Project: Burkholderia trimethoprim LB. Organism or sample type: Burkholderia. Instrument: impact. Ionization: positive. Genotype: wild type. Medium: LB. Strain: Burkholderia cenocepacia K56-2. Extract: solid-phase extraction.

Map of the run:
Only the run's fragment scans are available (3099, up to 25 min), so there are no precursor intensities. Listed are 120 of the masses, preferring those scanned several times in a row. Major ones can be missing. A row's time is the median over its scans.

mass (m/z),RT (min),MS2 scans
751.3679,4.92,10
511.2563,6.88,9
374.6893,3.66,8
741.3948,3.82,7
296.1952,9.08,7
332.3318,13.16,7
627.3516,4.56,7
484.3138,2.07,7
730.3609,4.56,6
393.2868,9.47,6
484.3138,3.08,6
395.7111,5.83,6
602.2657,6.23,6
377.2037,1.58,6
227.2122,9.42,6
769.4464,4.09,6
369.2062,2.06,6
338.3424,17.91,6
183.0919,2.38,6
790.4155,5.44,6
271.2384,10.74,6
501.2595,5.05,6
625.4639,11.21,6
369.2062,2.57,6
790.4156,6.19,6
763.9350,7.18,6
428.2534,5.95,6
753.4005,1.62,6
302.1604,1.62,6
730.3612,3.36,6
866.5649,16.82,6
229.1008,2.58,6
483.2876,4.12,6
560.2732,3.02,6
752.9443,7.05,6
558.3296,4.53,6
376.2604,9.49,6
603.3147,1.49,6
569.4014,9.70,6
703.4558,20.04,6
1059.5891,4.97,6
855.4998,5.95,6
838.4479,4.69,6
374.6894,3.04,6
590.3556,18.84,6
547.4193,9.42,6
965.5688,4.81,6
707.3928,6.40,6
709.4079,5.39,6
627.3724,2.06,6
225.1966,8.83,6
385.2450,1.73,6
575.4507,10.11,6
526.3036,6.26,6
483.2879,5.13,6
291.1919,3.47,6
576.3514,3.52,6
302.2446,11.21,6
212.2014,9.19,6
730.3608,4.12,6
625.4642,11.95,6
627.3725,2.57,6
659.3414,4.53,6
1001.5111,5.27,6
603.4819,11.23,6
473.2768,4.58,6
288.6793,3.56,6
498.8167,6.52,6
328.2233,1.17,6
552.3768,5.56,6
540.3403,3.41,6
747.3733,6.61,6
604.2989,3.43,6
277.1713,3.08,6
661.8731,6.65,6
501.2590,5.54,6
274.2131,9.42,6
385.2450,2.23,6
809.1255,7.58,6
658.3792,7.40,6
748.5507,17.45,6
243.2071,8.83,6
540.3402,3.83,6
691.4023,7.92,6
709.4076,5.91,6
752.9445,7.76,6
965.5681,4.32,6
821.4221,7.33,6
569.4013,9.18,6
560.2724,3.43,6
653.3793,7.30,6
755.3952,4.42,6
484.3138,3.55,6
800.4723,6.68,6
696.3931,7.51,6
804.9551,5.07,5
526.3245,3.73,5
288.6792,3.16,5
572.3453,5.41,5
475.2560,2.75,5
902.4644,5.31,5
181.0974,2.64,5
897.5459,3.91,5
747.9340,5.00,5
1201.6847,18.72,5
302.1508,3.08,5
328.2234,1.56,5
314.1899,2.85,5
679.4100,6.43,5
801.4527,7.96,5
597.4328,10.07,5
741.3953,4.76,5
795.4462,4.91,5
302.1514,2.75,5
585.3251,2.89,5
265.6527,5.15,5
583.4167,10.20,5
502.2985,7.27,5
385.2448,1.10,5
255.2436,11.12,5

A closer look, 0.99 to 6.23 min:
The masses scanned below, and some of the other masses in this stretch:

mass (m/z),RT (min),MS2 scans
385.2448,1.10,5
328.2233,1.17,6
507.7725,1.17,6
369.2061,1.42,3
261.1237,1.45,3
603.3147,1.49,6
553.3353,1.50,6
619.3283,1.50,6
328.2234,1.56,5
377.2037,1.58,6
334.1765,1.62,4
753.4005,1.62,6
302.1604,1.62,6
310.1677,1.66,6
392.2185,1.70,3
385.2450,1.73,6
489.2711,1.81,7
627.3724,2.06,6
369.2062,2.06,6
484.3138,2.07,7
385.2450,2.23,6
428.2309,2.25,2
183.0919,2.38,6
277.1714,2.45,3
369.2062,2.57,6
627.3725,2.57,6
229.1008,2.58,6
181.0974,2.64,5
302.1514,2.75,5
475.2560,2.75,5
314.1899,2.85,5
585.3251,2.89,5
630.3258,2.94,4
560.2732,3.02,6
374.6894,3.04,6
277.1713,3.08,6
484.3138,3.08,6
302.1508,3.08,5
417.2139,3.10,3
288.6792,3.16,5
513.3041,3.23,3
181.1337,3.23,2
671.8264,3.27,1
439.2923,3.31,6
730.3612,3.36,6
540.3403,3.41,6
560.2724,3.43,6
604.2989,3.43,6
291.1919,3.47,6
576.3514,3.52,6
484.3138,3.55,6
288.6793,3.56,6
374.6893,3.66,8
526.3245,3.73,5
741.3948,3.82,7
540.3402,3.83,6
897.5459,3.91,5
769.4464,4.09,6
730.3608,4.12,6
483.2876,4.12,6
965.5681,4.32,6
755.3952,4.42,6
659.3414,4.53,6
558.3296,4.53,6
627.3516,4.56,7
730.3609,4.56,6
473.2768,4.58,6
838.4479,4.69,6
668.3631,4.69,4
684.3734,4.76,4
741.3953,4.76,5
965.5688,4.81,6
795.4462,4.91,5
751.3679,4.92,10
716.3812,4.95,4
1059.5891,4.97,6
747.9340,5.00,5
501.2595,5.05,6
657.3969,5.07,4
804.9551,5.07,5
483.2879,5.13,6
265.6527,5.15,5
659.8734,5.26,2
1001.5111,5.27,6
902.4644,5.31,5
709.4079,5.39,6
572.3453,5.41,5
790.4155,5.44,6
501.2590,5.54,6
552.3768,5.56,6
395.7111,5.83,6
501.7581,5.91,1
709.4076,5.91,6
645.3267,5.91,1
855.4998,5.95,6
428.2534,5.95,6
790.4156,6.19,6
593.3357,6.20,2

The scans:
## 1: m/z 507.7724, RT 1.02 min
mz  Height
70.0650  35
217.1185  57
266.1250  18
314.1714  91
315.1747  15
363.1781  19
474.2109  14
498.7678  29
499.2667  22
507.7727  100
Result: By mass alone: 70.0650 C4H8N+. Often a marker: 70.0650 (proline immonium); isomers are possible.

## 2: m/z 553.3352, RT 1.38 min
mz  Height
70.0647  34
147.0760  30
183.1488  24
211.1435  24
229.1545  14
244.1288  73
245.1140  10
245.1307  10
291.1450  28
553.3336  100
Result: Tentatively CC(C)CC(N)C(=O)N1CCCC1C(=O)NC(C(=O)N1CCCC1C(=O)NC(CCC(N)=O)C(=O)O)C(C)C or a related isomer (C26H44N6O7, [M+H]+).
Peaks:
- m/z 70.0647 C4H8N+
- m/z 147.0760 C5H11N2O3+
- m/z 211.1435 C11H19N2O2+
- m/z 229.1545 C11H21N2O3+
- m/z 244.1288 C10H18N3O4+
- m/z 291.1450 C14H19N4O3+
- m/z 553.3336 C26H45N6O7+ (precursor)

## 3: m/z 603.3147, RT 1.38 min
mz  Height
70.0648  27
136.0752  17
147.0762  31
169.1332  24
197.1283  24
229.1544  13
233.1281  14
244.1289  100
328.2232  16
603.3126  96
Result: [M+H]+ of C29H42N6O8; probably CC(C)C(N)C(=O)N1CCCC1C(=O)NC(Cc1ccc(O)cc1)C(=O)N1CCCC1C(=O)NC(CCC(N)=O)C(=O)O or a near isomer. Class: Polypeptides.
Peaks:
- m/z 70.0648 C4H8N+
- m/z 136.0752 C8H10NO+
- m/z 147.0762 C5H11N2O3+
- m/z 169.1332 C9H17N2O+
- m/z 197.1283 C10H17N2O2+
- m/z 229.1544 C11H21N2O3+
- m/z 233.1281 C13H17N2O2+
- m/z 244.1289 C10H18N3O4+
- m/z 328.2232 C16H30N3O4+
- m/z 603.3126 C29H43N6O8+ (precursor)

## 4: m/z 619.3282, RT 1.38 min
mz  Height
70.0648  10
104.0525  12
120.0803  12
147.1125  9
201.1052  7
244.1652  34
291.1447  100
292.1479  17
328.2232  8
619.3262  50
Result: By mass alone: 147.1125 C6H15N2O2+, 120.0803 C8H10N+, 70.0648 C4H8N+. Formula candidates: C30H47N6O6S+, score 0.15.

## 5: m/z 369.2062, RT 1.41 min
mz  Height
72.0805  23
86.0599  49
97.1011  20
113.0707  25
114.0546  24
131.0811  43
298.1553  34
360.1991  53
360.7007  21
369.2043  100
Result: By mass alone: 131.0811 C5H11N2O2+, 114.0546 C5H8NO2+, 113.0707 C5H9N2O+, 97.1011 C7H13+, 86.0599 C4H8NO+, 72.0805 C4H10N+.

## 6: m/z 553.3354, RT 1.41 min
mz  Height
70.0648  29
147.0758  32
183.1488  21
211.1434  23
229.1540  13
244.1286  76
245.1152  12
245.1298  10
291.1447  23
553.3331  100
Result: Tentatively CC(C)CC(N)C(=O)N1CCCC1C(=O)NC(C(=O)N1CCCC1C(=O)NC(CCC(N)=O)C(=O)O)C(C)C or a related isomer (C26H44N6O7, [M+H]+).
Peaks:
- m/z 70.0648 C4H8N+
- m/z 147.0758 C5H11N2O3+
- m/z 211.1434 C11H19N2O2+
- m/z 229.1540 C11H21N2O3+
- m/z 244.1286 C10H18N3O4+
- m/z 291.1447 C14H19N4O3+
- m/z 553.3331 C26H45N6O7+ (precursor)

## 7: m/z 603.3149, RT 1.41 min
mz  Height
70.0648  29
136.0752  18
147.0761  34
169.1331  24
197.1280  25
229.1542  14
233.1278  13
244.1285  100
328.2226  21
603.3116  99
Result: [M+H]+ of C29H42N6O8; probably CC(C)C(N)C(=O)N1CCCC1C(=O)NC(Cc1ccc(O)cc1)C(=O)N1CCCC1C(=O)NC(CCC(N)=O)C(=O)O or a near isomer. Class: Polypeptides.
Peaks:
- m/z 70.0648 C4H8N+
- m/z 136.0752 C8H10NO+
- m/z 147.0761 C5H11N2O3+
- m/z 169.1331 C9H17N2O+
- m/z 197.1280 C10H17N2O2+
- m/z 229.1542 C11H21N2O3+
- m/z 233.1278 C13H17N2O2+
- m/z 244.1285 C10H18N3O4+
- m/z 328.2226 C16H30N3O4+
- m/z 603.3116 C29H43N6O8+ (precursor)

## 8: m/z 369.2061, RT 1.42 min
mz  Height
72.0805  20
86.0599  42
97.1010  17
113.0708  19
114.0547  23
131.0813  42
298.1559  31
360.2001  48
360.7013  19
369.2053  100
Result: By mass alone: 131.0813 C5H11N2O2+, 114.0547 C5H8NO2+, 113.0708 C5H9N2O+, 97.1010 C7H13+, 86.0599 C4H8NO+, 72.0805 C4H10N+.

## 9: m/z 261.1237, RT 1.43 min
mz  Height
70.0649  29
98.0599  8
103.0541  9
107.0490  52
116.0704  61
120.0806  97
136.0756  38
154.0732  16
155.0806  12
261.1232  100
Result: [M+H]+ of C14H16N2O3; probably cyclo(tyrosyl-prolyl), O=C1NC(Cc2ccc(O)cc2)C(=O)N2CCCC12 or a near isomer. Class: Carboxylic acids and derivatives.
Peaks:
- m/z 70.0649 C4H8N+
- m/z 98.0599 C5H8NO+
- m/z 103.0541 C8H7+
- m/z 107.0490 C7H7O+
- m/z 116.0704 C5H10NO2+
- m/z 120.0806 C8H10N+
- m/z 136.0756 C8H10NO+
- m/z 154.0732 C7H10N2O2+•
- m/z 155.0806 C7H11N2O2+
- m/z 261.1232 C14H17N2O3+ (precursor)

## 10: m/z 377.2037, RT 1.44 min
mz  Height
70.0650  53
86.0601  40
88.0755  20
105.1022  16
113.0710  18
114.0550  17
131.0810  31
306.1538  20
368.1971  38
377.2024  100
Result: By mass alone: 131.0810 C5H11N2O2+, 114.0550 C5H8NO2+, 113.0710 C5H9N2O+, 105.1022 C4H13N2O+, 88.0755 C4H10NO+, 86.0601 C4H8NO+, 70.0650 C4H8N+. Often a marker: 70.0650 (proline immonium); isomers are possible.

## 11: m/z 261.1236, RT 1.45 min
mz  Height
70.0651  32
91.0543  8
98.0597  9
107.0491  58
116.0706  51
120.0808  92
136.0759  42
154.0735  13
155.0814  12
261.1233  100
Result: [M+H]+ of C14H16N2O3; probably cyclo(tyrosyl-prolyl), O=C1NC(Cc2ccc(O)cc2)C(=O)N2CCCC12 or a near isomer. Class: Carboxylic acids and derivatives.
Peaks:
- m/z 70.0651 C4H8N+
- m/z 91.0543 C7H7+
- m/z 98.0597 C5H8NO+
- m/z 107.0491 C7H7O+
- m/z 116.0706 C5H10NO2+
- m/z 120.0808 C8H10N+
- m/z 136.0759 C8H10NO+
- m/z 154.0735 C7H10N2O2+•
- m/z 155.0814 C7H11N2O2+
- m/z 261.1233 C14H17N2O3+ (precursor)

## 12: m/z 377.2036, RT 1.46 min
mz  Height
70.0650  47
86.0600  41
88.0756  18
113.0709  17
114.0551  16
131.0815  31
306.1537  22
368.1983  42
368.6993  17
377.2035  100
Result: By mass alone: 131.0815 C5H11N2O2+, 114.0551 C5H8NO2+, 113.0709 C5H9N2O+, 88.0756 C4H10NO+, 86.0600 C4H8NO+, 70.0650 C4H8N+. Often a marker: 70.0650 (proline immonium); isomers are possible.

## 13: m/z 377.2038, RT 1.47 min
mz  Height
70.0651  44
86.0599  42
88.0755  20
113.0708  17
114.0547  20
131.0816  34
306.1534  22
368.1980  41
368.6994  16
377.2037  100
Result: By mass alone: 131.0816 C5H11N2O2+, 114.0547 C5H8NO2+, 113.0708 C5H9N2O+, 88.0755 C4H10NO+, 86.0599 C4H8NO+, 70.0651 C4H8N+. Often a marker: 70.0651 (proline immonium); isomers are possible.

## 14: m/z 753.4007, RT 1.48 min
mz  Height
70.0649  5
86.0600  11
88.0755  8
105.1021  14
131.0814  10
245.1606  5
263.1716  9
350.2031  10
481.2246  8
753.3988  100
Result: By mass alone: 131.0814 C5H11N2O2+, 105.1021 C4H13N2O+, 88.0755 C4H10NO+, 86.0600 C4H8NO+, 70.0649 C4H8N+. Often a marker: 70.0649 (proline immonium); isomers are possible.

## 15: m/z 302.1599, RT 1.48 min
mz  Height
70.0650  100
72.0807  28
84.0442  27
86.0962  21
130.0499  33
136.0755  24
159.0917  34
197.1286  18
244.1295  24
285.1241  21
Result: By mass alone: 159.0917 C10H11N2+, 136.0755 C8H10NO+, 130.0499 C5H8NO3+, 86.0962 C5H12N+, 84.0442 C4H6NO+, 72.0807 C4H10N+, 70.0650 C4H8N+. Often a marker: 159.0917 (tryptophan immonium), 136.0755 (tyrosine immonium), 86.0962 (leucine or isoleucine immonium); isomers are possible.

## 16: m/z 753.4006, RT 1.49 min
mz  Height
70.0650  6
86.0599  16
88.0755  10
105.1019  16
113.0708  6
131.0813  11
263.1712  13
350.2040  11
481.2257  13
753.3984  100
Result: By mass alone: 131.0813 C5H11N2O2+, 113.0708 C5H9N2O+, 105.1019 C4H13N2O+, 88.0755 C4H10NO+, 86.0599 C4H8NO+, 70.0650 C4H8N+. Often a marker: 70.0650 (proline immonium); isomers are possible.

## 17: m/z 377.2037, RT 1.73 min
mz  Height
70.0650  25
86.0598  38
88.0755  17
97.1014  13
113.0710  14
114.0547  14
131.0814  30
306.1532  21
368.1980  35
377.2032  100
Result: By mass alone: 131.0814 C5H11N2O2+, 114.0547 C5H8NO2+, 113.0710 C5H9N2O+, 97.1014 C7H13+, 88.0755 C4H10NO+, 86.0598 C4H8NO+, 70.0650 C4H8N+. Often a marker: 70.0650 (proline immonium); isomers are possible.

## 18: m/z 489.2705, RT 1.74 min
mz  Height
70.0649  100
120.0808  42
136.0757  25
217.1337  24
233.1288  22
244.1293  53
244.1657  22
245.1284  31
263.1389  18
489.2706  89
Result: Tentatively CC(C)CC(N)C(=O)N1CCCC1C(=O)NC(Cc1ccc(O)cc1)C(=O)N1CCCC1C(=O)O or a related isomer (C25H36N4O6, [M+H]+).
Chance of each structure for C25H36N4O6 [M+H]+:
- CC(C)CC(N)C(=O)N1CCCC1C(=O)NC(Cc1ccc(O)cc1)C(=O)N1CCCC1C(=O)O (0.37)
- CCC(C)C(N)C(=O)N1CCCC1C(=O)NC(Cc1ccc(O)cc1)C(=O)N1CCCC1C(=O)O (in silico) (0.05)
- not listed (0.58)
Peaks:
- m/z 70.0649 C4H8N+
- m/z 120.0808 C8H10N+
- m/z 136.0757 C8H10NO+
- m/z 217.1337 C13H17N2O+
- m/z 233.1288 C13H17N2O2+
- m/z 244.1293 C10H18N3O4+
- m/z 244.1657 C11H22N3O3+
- m/z 245.1284 C14H17N2O2+
- m/z 263.1389 C14H19N2O3+
- m/z 489.2706 C25H37N4O6+ (precursor)

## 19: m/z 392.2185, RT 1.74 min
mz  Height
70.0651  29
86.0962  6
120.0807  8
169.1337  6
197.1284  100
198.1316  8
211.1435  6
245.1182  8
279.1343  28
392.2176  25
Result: Ion C20H30N3O5+, likely [M+H]+ of C20H29N3O5; structure open.
Chance of each structure for C20H29N3O5 [M+H]+:
- Leu-Pro-Tyr, CC(C)CC(N)C(=O)N1CCCC1C(=O)NC(Cc1ccc(O)cc1)C(=O)O (0.10)
- Ile-Pro-Tyr, CCC(C)C(N)C(=O)N1CCCC1C(=O)NC(Cc1ccc(O)cc1)C(=O)O (0.08)
- not listed (0.82)
Peaks:
- m/z 70.0651 C4H8N+
- m/z 86.0962 C5H12N+
- m/z 120.0807 C8H10N+
- m/z 169.1337 C9H17N2O+
- m/z 197.1284 C10H17N2O2+
- m/z 211.1435 C11H19N2O2+
- m/z 279.1343 C14H19N2O4+
- m/z 392.2176 C20H30N3O5+ (precursor)

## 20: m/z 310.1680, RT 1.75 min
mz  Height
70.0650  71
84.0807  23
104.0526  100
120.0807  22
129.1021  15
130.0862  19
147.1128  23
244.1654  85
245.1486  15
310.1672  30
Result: By mass alone: 130.0862 C6H12NO2+, 129.1021 C6H13N2O+, 120.0807 C8H10N+, 84.0807 C5H10N+, 70.0650 C4H8N+. Often a marker: 120.0807 (phenylalanine immonium), 84.0807 (lysine or pipecolate immonium), 70.0650 (proline immonium); isomers are possible.

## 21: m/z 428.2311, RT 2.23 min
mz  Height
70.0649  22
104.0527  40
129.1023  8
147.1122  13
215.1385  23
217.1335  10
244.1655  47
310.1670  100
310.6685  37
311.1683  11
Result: By mass alone: 147.1122 C6H15N2O2+, 129.1023 C6H13N2O+, 70.0649 C4H8N+. Often a marker: 70.0649 (proline immonium); isomers are possible.

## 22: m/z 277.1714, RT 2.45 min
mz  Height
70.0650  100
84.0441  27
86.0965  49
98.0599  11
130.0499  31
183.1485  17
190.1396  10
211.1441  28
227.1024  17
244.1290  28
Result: By mass alone: 86.0965 C5H12N+, 70.0650 C4H8N+. Often a marker: 86.0965 (leucine or isoleucine immonium), 70.0650 (proline immonium); isomers are possible.

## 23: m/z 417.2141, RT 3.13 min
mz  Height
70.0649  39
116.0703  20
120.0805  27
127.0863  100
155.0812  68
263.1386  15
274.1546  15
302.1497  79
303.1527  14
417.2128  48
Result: Ion C21H29N4O5+, likely [M+H]+ of C21H28N4O5; structure open. Class: Polypeptides.
Chance of each structure for C21H28N4O5 [M+H]+:
- NCC(=O)N1CCCC1C(=O)NC(Cc1ccccc1)C(=O)N1CCCC1C(=O)O (in silico) (0.21)
- not listed (0.79)
Peaks:
- m/z 70.0649 C4H8N+
- m/z 116.0703 C5H10NO2+
- m/z 120.0805 C8H10N+
- m/z 127.0863 C6H11N2O+
- m/z 155.0812 C7H11N2O2+
- m/z 263.1386 C14H19N2O3+
- m/z 274.1546 C15H20N3O2+
- m/z 302.1497 C16H20N3O3+
- m/z 417.2128 C21H29N4O5+ (precursor)

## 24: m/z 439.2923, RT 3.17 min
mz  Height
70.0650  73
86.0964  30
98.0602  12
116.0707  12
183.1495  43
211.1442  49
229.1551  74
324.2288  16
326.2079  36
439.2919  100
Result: Ion C22H39N4O5+, likely [M+H]+ of C22H38N4O5; structure open. Class: Polypeptides.
Chance of each structure for C22H38N4O5 [M+H]+:
- CC(C)CC(N)C(=O)N1CCCC1C(=O)N1CCCC1C(=O)NC(CC(C)C)C(=O)O (0.04)
- CCC(C)C(NC(=O)C1CCCN1C(=O)C1CCCN1C(=O)C(N)CC(C)C)C(=O)O (in silico) (0.04)
- CCC(C)C(N)C(=O)N1CCCC1C(=O)N1CCCC1C(=O)NC(C(=O)O)C(C)CC (in silico) (0.03)
- CCC(C)C(N)C(=O)N1CCCC1C(=O)N1CCCC1C(=O)NC(CC(C)C)C(=O)O (in silico) (0.03)
- not listed (0.86)
Peaks:
- m/z 70.0650 C4H8N+
- m/z 86.0964 C5H12N+
- m/z 98.0602 C5H8NO+
- m/z 116.0707 C5H10NO2+
- m/z 211.1442 C11H19N2O2+
- m/z 229.1551 C11H21N2O3+
- m/z 324.2288 C17H30N3O3+
- m/z 326.2079 C16H28N3O4+
- m/z 439.2919 C22H39N4O5+ (precursor)

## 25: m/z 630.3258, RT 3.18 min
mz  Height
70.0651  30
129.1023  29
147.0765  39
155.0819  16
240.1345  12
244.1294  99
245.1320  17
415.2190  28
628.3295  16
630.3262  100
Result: Ion C30H44N7O8+, likely [M+H]+ of C30H43N7O8; structure open. Class: Polypeptides.
Chance of each structure for C30H43N7O8 [M+H]+:
- NCCCCC(NC(=O)C1CCC(=O)N1)C(=O)NC(Cc1ccccc1)C(=O)N1CCCC1C(=O)NC(CCC(N)=O)C(=O)O (in silico) (0.21)
- not listed (0.79)
Peaks:
- m/z 70.0651 C4H8N+
- m/z 129.1023 C6H13N2O+
- m/z 147.0765 C5H11N2O3+
- m/z 155.0819 C7H11N2O2+
- m/z 240.1345 C11H18N3O3+
- m/z 415.2190 C18H31N4O7+
- m/z 630.3262 C30H44N7O8+ (precursor)

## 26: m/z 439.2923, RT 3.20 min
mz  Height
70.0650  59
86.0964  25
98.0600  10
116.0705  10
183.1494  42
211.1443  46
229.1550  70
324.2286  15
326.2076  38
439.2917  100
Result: Ion C22H39N4O5+, likely [M+H]+ of C22H38N4O5; structure open. Class: Polypeptides.
Chance of each structure for C22H38N4O5 [M+H]+:
- CC(C)CC(N)C(=O)N1CCCC1C(=O)N1CCCC1C(=O)NC(CC(C)C)C(=O)O (0.04)
- CCC(C)C(NC(=O)C1CCCN1C(=O)C1CCCN1C(=O)C(N)CC(C)C)C(=O)O (in silico) (0.04)
- CCC(C)C(N)C(=O)N1CCCC1C(=O)N1CCCC1C(=O)NC(C(=O)O)C(C)CC (in silico) (0.03)
- CCC(C)C(N)C(=O)N1CCCC1C(=O)N1CCCC1C(=O)NC(CC(C)C)C(=O)O (in silico) (0.03)
- not listed (0.86)
Peaks:
- m/z 70.0650 C4H8N+
- m/z 86.0964 C5H12N+
- m/z 98.0600 C5H8NO+
- m/z 116.0705 C5H10NO2+
- m/z 211.1443 C11H19N2O2+
- m/z 229.1550 C11H21N2O3+
- m/z 324.2286 C17H30N3O3+
- m/z 326.2076 C16H28N3O4+
- m/z 439.2917 C22H39N4O5+ (precursor)

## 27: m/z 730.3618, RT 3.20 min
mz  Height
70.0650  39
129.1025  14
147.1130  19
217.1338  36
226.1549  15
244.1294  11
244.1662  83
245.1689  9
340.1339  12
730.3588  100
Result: Ion C35H52N7O8S+, likely [M+H]+ of C35H51N7O8S; structure open. Class: Carboxylic acids and derivatives.
Peaks:
- m/z 70.0650 C4H8N+
- m/z 129.1025 C6H13N2O+
- m/z 147.1130 C6H15N2O2+
- m/z 217.1338 C13H17N2O+
- m/z 226.1549 C11H20N3O2+
- m/z 244.1662 C11H22N3O3+
- m/z 730.3588 C35H52N7O8S+ (precursor)

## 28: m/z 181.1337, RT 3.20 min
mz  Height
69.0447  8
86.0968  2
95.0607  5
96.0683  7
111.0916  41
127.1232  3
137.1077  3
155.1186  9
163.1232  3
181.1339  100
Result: Ion C10H17N2O+, likely [M+H]+ of C10H16N2O; structure open.
Chance of each structure for C10H16N2O [M+H]+:
- 2-(2-propan-2-ylimidazol-1-yl)cyclobutan-1-ol, CC(C)c1nccn1C1CCC1O (0.12)
- not listed (0.88)
Peaks:
- m/z 69.0447 C3H5N2+
- m/z 86.0968 C5H12N+ (loss of C5H5NO)
- m/z 95.0607 C5H7N2+ (loss of C5H10O)
- m/z 111.0916 C6H11N2+ (loss of C4H6O)
- m/z 127.1232 C7H15N2+ (loss of C3H2O)
- m/z 137.1077 C8H13N2+ (loss of C2H4O)
- m/z 155.1186 C8H15N2O+ (loss of C2H2)
- m/z 163.1232 C10H15N2+ (loss of H2O)
- m/z 181.1339 C10H17N2O+ (precursor)

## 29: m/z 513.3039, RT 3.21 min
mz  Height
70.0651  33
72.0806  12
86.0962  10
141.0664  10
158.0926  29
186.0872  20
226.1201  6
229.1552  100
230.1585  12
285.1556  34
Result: Ion C23H41N6O7+, likely [M+H]+ of C23H40N6O7; structure open.
Chance of each structure for C23H40N6O7 [M+H]+:
- CCC(C)C(NC(=O)C1CCCN1C(=O)C(NC(=O)C(C)NC(=O)C(N)CC(N)=O)C(C)C)C(=O)O (in silico) (0.10)
- CC(C)CC(NC(=O)C1CCCN1C(=O)C(NC(=O)C(C)NC(=O)C(N)CC(N)=O)C(C)C)C(=O)O (in silico) (0.04)
- not listed (0.86)
Peaks:
- m/z 70.0651 C4H8N+
- m/z 72.0806 C4H10N+
- m/z 86.0962 C5H12N+
- m/z 141.0664 C6H9N2O2+
- m/z 158.0926 C6H12N3O2+
- m/z 186.0872 C7H12N3O3+
- m/z 229.1552 C11H21N2O3+
- m/z 285.1556 C12H21N4O4+

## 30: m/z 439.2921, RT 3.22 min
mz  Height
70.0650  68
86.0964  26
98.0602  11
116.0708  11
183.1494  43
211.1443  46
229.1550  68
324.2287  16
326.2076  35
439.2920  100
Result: Ion C22H39N4O5+, likely [M+H]+ of C22H38N4O5; structure open. Class: Polypeptides.
Chance of each structure for C22H38N4O5 [M+H]+:
- CC(C)CC(N)C(=O)N1CCCC1C(=O)N1CCCC1C(=O)NC(CC(C)C)C(=O)O (0.04)
- CCC(C)C(NC(=O)C1CCCN1C(=O)C1CCCN1C(=O)C(N)CC(C)C)C(=O)O (in silico) (0.04)
- CCC(C)C(N)C(=O)N1CCCC1C(=O)N1CCCC1C(=O)NC(C(=O)O)C(C)CC (in silico) (0.03)
- CCC(C)C(N)C(=O)N1CCCC1C(=O)N1CCCC1C(=O)NC(CC(C)C)C(=O)O (in silico) (0.03)
- not listed (0.86)
Peaks:
- m/z 70.0650 C4H8N+
- m/z 86.0964 C5H12N+
- m/z 98.0602 C5H8NO+
- m/z 116.0708 C5H10NO2+
- m/z 211.1443 C11H19N2O2+
- m/z 229.1550 C11H21N2O3+
- m/z 324.2287 C17H30N3O3+
- m/z 326.2076 C16H28N3O4+
- m/z 439.2920 C22H39N4O5+ (precursor)

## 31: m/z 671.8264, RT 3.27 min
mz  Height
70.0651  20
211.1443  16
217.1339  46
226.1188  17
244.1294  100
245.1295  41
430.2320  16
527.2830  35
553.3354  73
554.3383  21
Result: By mass alone: 70.0651 C4H8N+. Often a marker: 70.0651 (proline immonium); isomers are possible.

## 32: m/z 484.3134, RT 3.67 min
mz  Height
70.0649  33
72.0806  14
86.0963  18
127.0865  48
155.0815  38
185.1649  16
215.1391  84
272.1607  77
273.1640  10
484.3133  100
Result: Tentatively CC(C)CC(NC(=O)C(N)C(C)C)C(=O)NCC(=O)N1CCCC1C(=O)NC(C(=O)O)C(C)C or a related isomer (C23H41N5O6, [M+H]+). Class: Polypeptides.
Chance of each structure for C23H41N5O6 [M+H]+:
- CC(C)CC(NC(=O)C(N)C(C)C)C(=O)NCC(=O)N1CCCC1C(=O)NC(C(=O)O)C(C)C (0.47)
- CCC(C)C(NC(=O)C(N)C(C)C)C(=O)NCC(=O)N1CCCC1C(=O)NC(C(=O)O)C(C)C (in silico) (0.04)
- CCC(C)C(N)C(=O)NC(C(=O)NCC(=O)N1CCCC1C(=O)NC(C(=O)O)C(C)C)C(C)C (in silico) (0.04)
- not listed (0.45)
Peaks:
- m/z 70.0649 C4H8N+
- m/z 72.0806 C4H10N+
- m/z 86.0963 C5H12N+
- m/z 127.0865 C6H11N2O+
- m/z 155.0815 C7H11N2O2+
- m/z 185.1649 C10H21N2O+
- m/z 215.1391 C10H19N2O3+
- m/z 272.1607 C12H22N3O4+
- m/z 484.3133 C23H42N5O6+ (precursor)

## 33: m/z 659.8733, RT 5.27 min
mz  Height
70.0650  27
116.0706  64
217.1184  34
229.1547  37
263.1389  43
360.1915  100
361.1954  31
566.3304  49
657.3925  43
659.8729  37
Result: By mass alone: 116.0706 C5H10NO2+, 70.0650 C4H8N+. Often a marker: 70.0650 (proline immonium); isomers are possible.

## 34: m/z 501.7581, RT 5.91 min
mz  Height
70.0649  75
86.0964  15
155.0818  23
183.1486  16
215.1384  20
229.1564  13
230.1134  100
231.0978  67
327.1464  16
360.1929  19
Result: By mass alone: 155.0818 C7H11N2O2+, 86.0964 C5H12N+, 70.0649 C4H8N+. Often a marker: 86.0964 (leucine or isoleucine immonium), 70.0649 (proline immonium); isomers are possible.

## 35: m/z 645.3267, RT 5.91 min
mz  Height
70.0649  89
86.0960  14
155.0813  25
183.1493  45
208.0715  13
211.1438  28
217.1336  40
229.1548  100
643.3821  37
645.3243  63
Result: By mass alone: 155.0813 C7H11N2O2+, 86.0960 C5H12N+, 70.0649 C4H8N+. Often a marker: 70.0649 (proline immonium); isomers are possible.

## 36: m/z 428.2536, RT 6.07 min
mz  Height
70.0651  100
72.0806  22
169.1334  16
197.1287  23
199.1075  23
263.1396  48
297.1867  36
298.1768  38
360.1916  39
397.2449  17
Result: By mass alone: 169.1334 C9H17N2O+, 72.0806 C4H10N+, 70.0651 C4H8N+. Often a marker: 70.0651 (proline immonium); isomers are possible.

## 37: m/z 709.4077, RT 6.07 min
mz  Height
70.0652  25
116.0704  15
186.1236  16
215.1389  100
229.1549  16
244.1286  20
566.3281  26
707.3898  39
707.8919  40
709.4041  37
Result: By mass alone: 116.0704 C5H10NO2+, 70.0652 C4H8N+. Often a marker: 70.0652 (proline immonium); isomers are possible.

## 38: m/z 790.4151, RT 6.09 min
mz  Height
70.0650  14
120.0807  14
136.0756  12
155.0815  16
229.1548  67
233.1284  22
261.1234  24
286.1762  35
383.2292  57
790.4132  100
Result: [M+H]+ of C41H55N7O9; probably CCC(C)C(NC(=O)C1CCCN1C(=O)CNC(=O)C1CCCN1C(=O)C(Cc1ccccc1)NC(=O)C1CCCN1C(=O)C(N)Cc1ccc(O)cc1)C(=O)O or a near isomer.
Peaks:
- m/z 70.0650 C4H8N+
- m/z 120.0807 C8H10N+
- m/z 136.0756 C8H10NO+
- m/z 155.0815 C7H11N2O2+
- m/z 229.1548 C11H21N2O3+
- m/z 233.1284 C13H17N2O2+
- m/z 261.1234 C14H17N2O3+
- m/z 383.2292 C18H31N4O5+
- m/z 790.4132 C41H56N7O9+ (precursor)

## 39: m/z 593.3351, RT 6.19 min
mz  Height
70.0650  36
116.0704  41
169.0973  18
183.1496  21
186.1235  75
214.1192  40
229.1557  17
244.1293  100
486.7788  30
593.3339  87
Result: By mass alone: 169.0973 C8H13N2O2+, 116.0704 C5H10NO2+, 70.0650 C4H8N+. Often a marker: 70.0650 (proline immonium); isomers are possible.

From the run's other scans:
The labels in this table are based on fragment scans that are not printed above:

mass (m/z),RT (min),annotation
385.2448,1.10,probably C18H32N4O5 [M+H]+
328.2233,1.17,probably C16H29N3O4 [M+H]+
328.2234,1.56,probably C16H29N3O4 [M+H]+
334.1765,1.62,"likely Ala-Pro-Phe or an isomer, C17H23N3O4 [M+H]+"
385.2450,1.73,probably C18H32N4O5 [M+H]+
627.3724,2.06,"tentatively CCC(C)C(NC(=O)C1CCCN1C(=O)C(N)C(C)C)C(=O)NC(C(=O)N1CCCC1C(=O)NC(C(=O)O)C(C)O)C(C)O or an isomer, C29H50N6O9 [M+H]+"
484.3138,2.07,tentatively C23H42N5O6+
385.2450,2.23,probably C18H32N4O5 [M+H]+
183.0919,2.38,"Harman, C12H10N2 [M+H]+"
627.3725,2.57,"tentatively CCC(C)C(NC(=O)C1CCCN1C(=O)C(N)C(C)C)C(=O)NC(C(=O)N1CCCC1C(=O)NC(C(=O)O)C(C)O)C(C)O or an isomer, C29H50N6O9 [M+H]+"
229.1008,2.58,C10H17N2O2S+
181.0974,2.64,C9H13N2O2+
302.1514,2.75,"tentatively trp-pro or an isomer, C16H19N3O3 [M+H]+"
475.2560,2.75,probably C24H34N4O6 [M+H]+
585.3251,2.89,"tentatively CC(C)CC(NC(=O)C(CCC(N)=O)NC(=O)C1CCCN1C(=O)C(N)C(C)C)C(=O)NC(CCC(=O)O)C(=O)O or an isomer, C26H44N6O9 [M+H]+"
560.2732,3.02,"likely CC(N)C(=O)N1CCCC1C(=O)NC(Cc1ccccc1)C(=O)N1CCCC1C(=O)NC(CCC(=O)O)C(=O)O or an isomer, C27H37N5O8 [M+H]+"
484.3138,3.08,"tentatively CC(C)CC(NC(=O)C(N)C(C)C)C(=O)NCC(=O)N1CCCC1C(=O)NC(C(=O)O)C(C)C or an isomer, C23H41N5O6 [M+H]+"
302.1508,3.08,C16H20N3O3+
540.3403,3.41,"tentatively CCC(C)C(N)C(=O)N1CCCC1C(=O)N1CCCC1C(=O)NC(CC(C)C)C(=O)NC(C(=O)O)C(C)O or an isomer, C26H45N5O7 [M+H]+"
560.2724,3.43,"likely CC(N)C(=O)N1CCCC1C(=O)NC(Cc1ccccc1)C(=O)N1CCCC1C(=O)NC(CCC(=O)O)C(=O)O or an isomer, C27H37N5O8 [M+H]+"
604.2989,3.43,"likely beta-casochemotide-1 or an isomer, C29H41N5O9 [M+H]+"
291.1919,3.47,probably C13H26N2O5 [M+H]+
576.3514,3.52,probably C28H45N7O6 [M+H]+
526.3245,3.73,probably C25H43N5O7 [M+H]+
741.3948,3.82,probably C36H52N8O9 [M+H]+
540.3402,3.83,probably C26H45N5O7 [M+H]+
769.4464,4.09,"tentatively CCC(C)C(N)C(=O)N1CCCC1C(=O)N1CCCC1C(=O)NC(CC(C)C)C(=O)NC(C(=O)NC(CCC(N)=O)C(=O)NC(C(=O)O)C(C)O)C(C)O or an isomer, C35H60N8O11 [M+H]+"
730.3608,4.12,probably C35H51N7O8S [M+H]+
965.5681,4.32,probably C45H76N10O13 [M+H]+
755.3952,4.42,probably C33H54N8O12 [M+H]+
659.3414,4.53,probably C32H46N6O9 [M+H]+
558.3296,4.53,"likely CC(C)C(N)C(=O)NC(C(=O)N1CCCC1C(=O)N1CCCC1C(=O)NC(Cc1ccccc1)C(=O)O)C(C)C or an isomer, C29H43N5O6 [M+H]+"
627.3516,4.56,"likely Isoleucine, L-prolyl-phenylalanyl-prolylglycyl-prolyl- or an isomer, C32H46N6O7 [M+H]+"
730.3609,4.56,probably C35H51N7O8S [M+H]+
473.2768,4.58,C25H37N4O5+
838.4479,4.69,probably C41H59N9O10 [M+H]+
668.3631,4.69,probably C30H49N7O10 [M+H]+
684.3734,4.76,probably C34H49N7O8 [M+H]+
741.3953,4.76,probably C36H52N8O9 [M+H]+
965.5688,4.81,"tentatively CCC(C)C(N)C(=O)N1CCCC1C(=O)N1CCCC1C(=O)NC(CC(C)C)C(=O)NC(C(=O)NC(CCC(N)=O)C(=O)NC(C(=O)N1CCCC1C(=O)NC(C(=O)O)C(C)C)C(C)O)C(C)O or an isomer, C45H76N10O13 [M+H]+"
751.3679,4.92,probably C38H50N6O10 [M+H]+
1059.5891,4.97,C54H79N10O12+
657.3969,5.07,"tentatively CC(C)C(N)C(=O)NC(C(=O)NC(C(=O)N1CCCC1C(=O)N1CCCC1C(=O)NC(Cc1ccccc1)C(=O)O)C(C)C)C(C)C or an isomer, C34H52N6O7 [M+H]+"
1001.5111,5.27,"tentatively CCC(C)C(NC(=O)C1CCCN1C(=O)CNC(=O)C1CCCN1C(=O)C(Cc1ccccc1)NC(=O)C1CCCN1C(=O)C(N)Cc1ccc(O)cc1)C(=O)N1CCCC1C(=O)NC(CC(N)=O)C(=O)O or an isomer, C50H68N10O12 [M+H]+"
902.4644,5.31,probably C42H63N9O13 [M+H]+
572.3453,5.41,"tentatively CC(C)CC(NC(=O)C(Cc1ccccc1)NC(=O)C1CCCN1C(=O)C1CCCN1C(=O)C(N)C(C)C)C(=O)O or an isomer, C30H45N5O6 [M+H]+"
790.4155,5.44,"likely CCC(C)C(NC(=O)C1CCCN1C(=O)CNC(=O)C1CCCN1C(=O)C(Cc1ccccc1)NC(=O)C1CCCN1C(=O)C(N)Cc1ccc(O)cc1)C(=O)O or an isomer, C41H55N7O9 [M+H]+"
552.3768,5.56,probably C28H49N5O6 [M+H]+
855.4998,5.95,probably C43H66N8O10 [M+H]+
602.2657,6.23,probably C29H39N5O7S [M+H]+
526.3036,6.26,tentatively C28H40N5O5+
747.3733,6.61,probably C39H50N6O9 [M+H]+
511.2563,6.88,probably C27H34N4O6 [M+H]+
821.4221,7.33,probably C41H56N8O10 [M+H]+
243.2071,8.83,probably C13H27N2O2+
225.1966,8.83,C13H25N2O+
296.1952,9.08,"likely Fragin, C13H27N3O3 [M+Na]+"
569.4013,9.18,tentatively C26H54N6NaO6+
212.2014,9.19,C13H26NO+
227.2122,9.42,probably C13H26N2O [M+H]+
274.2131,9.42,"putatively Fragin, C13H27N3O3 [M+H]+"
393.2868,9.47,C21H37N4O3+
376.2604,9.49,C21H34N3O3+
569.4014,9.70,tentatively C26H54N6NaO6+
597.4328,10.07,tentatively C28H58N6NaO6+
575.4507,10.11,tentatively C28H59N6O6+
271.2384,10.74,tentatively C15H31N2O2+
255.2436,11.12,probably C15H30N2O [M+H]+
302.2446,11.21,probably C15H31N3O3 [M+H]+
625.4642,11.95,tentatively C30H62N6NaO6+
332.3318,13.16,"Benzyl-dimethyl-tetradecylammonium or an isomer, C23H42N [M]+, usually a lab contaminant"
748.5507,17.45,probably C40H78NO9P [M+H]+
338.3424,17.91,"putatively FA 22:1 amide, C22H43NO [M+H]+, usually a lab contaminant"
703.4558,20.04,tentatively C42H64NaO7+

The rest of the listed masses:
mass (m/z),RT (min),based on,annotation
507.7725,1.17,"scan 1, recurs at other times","unassigned (perhaps background, or a peak's tail)"
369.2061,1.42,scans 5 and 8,unassigned
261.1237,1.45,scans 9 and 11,"likely cyclo(tyrosyl-prolyl) or an isomer, C14H16N2O3 [M+H]+"
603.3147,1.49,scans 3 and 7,"likely CC(C)C(N)C(=O)N1CCCC1C(=O)NC(Cc1ccc(O)cc1)C(=O)N1CCCC1C(=O)NC(CCC(N)=O)C(=O)O or an isomer, C29H42N6O8 [M+H]+"
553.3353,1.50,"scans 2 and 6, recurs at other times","tentatively CC(C)CC(N)C(=O)N1CCCC1C(=O)NC(C(=O)N1CCCC1C(=O)NC(CCC(N)=O)C(=O)O)C(C)C or an isomer, C26H44N6O7 [M+H]+ (perhaps background, or a peak's tail)"
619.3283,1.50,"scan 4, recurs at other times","unassigned (perhaps background, or a peak's tail)"
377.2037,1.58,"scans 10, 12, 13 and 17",unassigned
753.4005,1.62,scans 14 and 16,unassigned
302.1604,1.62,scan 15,unassigned
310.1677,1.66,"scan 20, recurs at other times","unassigned (perhaps background, or a peak's tail)"
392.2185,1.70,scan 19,probably C20H29N3O5 [M+H]+
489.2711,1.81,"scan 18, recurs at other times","tentatively CC(C)CC(N)C(=O)N1CCCC1C(=O)NC(Cc1ccc(O)cc1)C(=O)N1CCCC1C(=O)O or an isomer, C25H36N4O6 [M+H]+ (perhaps background, or a peak's tail)"
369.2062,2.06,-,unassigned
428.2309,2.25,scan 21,unassigned
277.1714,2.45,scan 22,unassigned
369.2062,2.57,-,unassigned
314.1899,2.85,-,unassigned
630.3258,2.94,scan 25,probably C30H43N7O8 [M+H]+
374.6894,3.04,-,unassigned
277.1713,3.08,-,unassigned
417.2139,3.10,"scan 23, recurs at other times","probably C21H28N4O5 [M+H]+ (perhaps background, or a peak's tail)"
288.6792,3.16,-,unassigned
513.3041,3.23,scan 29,probably C23H40N6O7 [M+H]+
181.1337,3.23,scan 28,probably C10H16N2O [M+H]+
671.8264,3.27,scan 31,unassigned
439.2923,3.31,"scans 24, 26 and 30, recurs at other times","probably C22H38N4O5 [M+H]+ (perhaps background, or a peak's tail)"
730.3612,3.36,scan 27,probably C35H51N7O8S [M+H]+
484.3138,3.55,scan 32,"tentatively CC(C)CC(NC(=O)C(N)C(C)C)C(=O)NCC(=O)N1CCCC1C(=O)NC(C(=O)O)C(C)C or an isomer, C23H41N5O6 [M+H]+"
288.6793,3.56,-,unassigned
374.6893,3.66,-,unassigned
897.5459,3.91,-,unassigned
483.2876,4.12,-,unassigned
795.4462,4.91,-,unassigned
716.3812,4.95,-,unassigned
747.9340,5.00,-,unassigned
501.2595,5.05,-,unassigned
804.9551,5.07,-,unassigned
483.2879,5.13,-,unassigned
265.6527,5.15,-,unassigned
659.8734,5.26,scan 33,unassigned
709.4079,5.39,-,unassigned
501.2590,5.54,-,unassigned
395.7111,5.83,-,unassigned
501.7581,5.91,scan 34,unassigned
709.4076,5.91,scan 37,unassigned
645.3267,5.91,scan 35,unassigned
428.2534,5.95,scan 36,unassigned
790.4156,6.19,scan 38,"likely CCC(C)C(NC(=O)C1CCCN1C(=O)CNC(=O)C1CCCN1C(=O)C(Cc1ccccc1)NC(=O)C1CCCN1C(=O)C(N)Cc1ccc(O)cc1)C(=O)O or an isomer, C41H55N7O9 [M+H]+"
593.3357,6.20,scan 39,unassigned
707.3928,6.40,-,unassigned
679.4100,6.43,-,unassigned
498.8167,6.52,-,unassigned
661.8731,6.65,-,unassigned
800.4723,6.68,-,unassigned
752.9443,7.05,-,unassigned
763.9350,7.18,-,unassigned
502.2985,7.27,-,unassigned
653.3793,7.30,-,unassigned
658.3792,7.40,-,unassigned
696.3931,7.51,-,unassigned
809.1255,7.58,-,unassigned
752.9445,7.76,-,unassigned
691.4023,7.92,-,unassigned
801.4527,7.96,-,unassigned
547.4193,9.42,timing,probably [2M+H]+ of the molecule that gives 274.2131 (putatively Fragin)
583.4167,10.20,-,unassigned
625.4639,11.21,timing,probably [2M+Na]+ of the molecule that gives 302.2446 (C15H31N3O3)
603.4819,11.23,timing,probably [2M+H]+ of the molecule that gives 302.2446 (C15H31N3O3)
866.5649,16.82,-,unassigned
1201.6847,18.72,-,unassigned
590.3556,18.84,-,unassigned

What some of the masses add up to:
- At 9.42 min, 2 masses probably come from one molecule, putatively Fragin (C13H27N3O3): 274.2131 [M+H]+ and 547.4193 [2M+H]+.
- At 11.21 min, 3 masses probably come from one molecule, C15H31N3O3: 302.2446 [M+H]+, 603.4819 [2M+H]+ and 625.4639 [2M+Na]+.